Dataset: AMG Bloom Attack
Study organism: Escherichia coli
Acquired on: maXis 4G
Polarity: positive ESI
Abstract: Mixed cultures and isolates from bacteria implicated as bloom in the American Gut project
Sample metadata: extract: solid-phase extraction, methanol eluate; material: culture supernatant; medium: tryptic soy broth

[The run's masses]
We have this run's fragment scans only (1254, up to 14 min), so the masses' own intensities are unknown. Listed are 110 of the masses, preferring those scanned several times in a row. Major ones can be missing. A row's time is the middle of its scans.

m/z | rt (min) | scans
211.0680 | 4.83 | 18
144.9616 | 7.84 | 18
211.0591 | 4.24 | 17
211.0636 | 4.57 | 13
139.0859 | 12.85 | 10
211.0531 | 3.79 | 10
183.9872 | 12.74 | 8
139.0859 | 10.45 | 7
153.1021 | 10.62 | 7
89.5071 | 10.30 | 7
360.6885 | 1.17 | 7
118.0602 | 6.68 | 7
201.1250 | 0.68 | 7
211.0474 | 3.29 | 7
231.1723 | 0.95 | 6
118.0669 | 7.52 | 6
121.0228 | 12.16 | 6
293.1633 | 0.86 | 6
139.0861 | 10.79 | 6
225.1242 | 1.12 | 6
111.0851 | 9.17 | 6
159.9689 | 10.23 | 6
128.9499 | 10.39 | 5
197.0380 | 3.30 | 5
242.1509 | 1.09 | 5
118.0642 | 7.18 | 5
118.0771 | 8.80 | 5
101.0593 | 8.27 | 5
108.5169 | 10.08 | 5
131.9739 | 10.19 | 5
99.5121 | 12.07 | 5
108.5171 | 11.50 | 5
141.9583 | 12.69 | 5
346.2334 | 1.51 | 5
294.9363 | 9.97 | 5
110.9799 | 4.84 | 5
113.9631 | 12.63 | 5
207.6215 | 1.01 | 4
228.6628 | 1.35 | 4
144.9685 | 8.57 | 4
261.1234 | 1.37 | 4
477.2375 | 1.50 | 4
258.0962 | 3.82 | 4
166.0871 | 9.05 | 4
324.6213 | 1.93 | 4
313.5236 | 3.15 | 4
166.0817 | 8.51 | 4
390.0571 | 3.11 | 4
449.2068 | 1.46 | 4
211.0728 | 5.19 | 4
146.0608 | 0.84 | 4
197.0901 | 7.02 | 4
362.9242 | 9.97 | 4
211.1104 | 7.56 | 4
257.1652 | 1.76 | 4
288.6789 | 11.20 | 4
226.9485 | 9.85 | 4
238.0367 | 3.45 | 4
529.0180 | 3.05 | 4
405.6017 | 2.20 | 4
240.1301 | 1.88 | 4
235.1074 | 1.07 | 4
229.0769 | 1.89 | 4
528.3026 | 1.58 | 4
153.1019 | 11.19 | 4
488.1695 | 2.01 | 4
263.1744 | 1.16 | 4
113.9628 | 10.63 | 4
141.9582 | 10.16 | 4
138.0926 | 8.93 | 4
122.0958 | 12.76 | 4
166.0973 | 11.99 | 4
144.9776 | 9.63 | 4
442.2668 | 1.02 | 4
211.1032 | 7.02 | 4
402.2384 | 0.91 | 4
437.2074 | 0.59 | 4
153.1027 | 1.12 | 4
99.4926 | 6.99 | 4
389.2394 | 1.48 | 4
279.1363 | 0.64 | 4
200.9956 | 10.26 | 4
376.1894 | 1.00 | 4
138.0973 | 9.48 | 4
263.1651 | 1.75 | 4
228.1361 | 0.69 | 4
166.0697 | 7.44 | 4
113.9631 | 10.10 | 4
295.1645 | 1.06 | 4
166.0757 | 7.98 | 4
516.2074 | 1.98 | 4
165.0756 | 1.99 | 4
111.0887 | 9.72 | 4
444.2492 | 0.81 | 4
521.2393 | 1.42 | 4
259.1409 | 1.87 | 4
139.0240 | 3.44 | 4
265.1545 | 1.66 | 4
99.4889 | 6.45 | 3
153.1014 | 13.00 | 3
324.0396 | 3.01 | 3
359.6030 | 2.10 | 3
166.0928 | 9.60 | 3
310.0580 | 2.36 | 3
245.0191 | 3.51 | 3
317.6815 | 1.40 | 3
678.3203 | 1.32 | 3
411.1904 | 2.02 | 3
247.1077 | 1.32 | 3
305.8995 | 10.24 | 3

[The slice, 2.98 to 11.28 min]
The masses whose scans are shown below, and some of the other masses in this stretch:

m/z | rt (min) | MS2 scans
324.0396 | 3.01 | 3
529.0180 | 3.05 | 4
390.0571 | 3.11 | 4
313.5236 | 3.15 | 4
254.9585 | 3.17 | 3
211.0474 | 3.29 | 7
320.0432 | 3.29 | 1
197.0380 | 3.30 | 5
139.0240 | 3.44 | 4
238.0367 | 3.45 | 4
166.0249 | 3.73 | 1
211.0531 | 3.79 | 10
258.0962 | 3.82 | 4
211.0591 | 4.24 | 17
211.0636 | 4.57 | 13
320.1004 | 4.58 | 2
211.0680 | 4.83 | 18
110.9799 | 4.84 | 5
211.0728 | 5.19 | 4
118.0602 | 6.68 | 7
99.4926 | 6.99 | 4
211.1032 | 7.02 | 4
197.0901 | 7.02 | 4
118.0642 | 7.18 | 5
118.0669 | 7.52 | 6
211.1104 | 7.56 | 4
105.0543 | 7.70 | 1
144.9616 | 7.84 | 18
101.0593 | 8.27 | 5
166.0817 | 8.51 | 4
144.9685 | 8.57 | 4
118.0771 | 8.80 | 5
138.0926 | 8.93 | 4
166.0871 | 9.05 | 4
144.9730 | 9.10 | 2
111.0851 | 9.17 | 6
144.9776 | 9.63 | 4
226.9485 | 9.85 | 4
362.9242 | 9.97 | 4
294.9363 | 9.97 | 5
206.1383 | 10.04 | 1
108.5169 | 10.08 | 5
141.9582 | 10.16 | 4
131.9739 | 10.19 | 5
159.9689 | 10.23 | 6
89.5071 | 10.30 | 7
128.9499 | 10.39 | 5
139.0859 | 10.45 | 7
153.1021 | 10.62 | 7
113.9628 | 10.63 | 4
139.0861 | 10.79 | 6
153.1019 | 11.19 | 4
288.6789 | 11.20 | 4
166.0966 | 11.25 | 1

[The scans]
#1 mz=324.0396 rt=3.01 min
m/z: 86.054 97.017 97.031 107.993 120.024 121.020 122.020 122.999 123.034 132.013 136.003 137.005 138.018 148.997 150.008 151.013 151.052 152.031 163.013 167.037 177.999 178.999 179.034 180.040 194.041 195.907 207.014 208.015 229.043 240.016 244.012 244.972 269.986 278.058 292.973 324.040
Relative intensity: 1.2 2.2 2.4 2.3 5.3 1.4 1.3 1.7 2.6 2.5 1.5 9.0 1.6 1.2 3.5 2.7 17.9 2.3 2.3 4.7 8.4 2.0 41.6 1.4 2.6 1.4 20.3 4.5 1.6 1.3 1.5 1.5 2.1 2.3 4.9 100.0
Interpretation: Not annotated.

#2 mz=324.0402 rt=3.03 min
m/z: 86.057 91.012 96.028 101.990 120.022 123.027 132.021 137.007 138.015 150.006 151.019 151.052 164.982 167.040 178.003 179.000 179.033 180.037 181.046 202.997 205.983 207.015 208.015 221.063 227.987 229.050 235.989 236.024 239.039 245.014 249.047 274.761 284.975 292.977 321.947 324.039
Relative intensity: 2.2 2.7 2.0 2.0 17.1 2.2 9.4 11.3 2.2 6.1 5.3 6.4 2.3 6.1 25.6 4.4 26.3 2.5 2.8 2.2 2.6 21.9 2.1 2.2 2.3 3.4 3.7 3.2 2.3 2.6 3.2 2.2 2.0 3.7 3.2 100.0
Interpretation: No annotation.

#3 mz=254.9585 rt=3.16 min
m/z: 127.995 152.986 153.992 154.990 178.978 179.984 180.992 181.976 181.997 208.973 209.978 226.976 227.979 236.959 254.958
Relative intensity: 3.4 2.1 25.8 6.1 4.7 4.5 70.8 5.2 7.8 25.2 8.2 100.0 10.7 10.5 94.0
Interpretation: Likely inorganic or metal-containing ion. Estimated probability 0.80.

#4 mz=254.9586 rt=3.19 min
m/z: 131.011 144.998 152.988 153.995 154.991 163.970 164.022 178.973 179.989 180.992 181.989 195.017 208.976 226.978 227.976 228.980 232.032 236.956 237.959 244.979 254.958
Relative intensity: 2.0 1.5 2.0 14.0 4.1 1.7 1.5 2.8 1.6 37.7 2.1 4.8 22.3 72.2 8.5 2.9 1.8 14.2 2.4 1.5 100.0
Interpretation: Likely inorganic or metal-containing ion. Estimated probability 0.80.

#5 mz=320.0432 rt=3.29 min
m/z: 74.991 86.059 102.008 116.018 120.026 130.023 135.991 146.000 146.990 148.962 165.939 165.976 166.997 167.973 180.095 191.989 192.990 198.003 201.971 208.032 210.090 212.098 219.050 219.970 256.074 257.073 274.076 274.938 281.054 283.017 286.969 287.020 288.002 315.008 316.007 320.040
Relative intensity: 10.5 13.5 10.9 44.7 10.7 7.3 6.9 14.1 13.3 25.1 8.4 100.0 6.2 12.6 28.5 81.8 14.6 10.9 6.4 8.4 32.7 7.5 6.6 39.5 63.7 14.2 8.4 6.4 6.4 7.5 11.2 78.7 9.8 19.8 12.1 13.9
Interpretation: Fragments with one fitting formula: 86.059 C4H8NO+.

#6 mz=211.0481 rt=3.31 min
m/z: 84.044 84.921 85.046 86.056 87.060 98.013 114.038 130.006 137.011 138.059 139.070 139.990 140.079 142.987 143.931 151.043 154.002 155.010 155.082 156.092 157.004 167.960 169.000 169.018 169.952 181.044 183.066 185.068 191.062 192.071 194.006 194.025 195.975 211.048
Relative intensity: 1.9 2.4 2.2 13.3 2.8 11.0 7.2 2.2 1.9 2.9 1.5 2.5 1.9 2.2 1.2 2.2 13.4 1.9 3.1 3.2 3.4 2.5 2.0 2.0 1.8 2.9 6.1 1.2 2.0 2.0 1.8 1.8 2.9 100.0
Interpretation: Losses from the precursor: C3H6 to 169.000. Fragments with one fitting formula: 84.044 C4H6NO+.

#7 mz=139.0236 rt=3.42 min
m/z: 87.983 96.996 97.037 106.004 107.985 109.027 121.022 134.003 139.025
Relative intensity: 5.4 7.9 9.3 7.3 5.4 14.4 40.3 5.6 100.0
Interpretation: Best ion formula, uncertain: C4H3N4O2+. This scan alone may not settle the call.

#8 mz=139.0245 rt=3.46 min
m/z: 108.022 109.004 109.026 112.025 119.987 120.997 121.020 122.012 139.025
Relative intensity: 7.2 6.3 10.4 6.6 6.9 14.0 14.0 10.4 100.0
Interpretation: Best ion formula, uncertain: C4H3N4O2+. This scan alone may not settle the call.

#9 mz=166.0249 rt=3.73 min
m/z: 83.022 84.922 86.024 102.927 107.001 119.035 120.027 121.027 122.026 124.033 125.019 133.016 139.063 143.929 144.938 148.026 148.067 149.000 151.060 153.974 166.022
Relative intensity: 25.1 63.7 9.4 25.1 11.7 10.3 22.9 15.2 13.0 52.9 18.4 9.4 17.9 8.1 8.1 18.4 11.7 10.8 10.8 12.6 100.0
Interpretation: Fragments with one fitting formula: 86.024 C3H4NO2+, 83.022 C3H3N2O+.

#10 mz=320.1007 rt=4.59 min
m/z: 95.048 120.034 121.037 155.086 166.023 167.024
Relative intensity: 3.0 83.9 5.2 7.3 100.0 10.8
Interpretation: Formula candidates: C14H18N5S2+ 0.11. Fragments with one fitting formula: 166.023 C6H4N3O3+.

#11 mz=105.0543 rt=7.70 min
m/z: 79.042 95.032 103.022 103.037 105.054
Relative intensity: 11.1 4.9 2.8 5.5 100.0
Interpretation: Likely formula C4H8O3 ([M+H]+, ion C4H9O3+).

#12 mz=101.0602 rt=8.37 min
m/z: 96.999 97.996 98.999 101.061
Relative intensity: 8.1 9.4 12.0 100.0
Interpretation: Best ion formula, uncertain: C5H9O2+.

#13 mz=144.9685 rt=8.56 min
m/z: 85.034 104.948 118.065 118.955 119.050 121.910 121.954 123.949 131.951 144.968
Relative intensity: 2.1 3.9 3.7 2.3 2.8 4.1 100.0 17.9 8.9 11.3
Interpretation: Likely inorganic or metal-containing ion. Estimated probability 0.80.

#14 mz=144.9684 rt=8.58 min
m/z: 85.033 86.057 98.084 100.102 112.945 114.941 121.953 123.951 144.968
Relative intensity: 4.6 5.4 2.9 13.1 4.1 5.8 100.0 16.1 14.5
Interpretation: Likely inorganic or metal-containing ion. Estimated probability 0.80.

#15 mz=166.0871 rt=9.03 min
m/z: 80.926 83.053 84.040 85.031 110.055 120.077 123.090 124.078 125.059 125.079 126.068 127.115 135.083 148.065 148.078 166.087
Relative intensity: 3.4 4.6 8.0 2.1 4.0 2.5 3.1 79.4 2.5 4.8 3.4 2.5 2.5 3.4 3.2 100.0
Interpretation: Best ion formula, uncertain: C9H12NO2+. This scan alone may not settle the call.

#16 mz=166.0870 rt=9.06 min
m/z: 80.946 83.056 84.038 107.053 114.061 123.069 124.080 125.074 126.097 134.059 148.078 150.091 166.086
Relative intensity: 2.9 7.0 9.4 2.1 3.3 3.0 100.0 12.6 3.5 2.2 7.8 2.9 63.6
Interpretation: Best ion formula, uncertain: C9H12NO2+. This scan alone may not settle the call. Some main peaks are unassigned, so the spectrum may be mixed.

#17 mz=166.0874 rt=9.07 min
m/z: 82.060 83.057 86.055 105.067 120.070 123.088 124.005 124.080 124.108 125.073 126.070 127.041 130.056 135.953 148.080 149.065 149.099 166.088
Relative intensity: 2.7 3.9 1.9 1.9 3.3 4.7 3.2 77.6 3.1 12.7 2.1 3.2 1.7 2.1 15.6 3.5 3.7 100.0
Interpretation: Ion formula C9H12NO2+; adduct and structure open. This scan alone may not settle the call.

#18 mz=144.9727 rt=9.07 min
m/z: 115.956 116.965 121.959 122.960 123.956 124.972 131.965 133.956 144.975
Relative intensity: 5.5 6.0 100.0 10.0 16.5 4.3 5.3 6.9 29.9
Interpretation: Likely inorganic or metal-containing ion. Estimated probability 0.80.

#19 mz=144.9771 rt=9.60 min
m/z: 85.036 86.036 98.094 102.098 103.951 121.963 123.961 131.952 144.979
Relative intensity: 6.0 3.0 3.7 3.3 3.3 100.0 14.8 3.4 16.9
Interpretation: Likely inorganic or metal-containing ion. Estimated probability 0.80.

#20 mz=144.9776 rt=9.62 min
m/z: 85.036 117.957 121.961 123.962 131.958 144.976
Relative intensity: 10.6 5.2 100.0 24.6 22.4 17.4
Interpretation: Likely inorganic or metal-containing ion. Estimated probability 0.80.

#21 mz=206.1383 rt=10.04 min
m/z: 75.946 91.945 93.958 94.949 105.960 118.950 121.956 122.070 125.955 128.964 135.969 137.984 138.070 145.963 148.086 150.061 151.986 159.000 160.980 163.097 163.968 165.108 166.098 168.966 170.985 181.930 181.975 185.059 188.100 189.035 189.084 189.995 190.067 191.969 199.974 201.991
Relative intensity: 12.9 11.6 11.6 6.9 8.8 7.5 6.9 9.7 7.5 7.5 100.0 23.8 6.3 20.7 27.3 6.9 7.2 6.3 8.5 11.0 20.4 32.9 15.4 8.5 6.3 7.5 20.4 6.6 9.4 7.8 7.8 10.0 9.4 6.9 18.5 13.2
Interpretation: Best ion formula, uncertain: C10H16N5+. This scan alone may not settle the call. Some main peaks are unassigned, so the spectrum may be mixed.

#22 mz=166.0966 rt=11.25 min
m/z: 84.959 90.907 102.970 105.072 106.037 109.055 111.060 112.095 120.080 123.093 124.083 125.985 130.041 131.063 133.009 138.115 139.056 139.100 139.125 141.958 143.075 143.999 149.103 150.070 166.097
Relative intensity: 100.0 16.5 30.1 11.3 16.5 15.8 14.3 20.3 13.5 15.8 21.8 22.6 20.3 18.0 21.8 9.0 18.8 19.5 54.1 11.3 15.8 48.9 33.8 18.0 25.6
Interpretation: Best ion formula, uncertain: C8H12N3O+. This scan alone may not settle the call.

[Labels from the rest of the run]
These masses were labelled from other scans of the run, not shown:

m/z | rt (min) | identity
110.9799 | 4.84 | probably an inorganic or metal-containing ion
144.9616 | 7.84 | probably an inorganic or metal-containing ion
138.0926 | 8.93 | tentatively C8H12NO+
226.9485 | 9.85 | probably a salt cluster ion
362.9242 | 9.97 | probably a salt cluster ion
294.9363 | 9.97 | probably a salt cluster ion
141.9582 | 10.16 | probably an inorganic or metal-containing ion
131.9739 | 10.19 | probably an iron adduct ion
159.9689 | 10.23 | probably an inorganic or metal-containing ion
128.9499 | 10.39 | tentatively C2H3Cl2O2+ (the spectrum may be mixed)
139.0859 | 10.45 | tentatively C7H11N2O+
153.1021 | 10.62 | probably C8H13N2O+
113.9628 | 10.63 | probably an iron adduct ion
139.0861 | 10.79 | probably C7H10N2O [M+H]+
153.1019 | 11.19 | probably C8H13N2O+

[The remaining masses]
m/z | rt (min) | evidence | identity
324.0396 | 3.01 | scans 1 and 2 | no label
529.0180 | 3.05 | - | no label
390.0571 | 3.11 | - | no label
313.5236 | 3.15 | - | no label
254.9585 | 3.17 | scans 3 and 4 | probably an inorganic or metal-containing ion
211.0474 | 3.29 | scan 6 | no label
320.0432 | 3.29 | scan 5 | no label
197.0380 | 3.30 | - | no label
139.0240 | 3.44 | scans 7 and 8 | tentatively C4H3N4O2+
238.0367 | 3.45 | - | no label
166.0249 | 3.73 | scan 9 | no label
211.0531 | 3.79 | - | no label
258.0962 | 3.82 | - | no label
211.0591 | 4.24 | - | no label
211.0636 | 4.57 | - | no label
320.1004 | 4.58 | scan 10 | no label
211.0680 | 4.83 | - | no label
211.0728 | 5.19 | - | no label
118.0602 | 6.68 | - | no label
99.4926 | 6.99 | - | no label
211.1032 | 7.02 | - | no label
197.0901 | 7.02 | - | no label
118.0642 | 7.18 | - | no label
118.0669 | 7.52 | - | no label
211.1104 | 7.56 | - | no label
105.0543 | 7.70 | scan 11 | probably C4H8O3 [M+H]+
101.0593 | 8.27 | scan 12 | tentatively C5H9O2+
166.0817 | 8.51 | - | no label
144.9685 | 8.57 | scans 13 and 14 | probably an inorganic or metal-containing ion
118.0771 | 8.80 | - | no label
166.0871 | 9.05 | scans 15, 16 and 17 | tentatively C9H12NO2+
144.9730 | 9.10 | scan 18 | probably an inorganic or metal-containing ion
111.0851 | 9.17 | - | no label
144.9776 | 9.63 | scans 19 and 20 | probably an inorganic or metal-containing ion
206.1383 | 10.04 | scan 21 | tentatively C10H16N5+ (the spectrum may be mixed)
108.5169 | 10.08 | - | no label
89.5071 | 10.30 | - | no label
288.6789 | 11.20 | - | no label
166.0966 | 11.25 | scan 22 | tentatively C8H12N3O+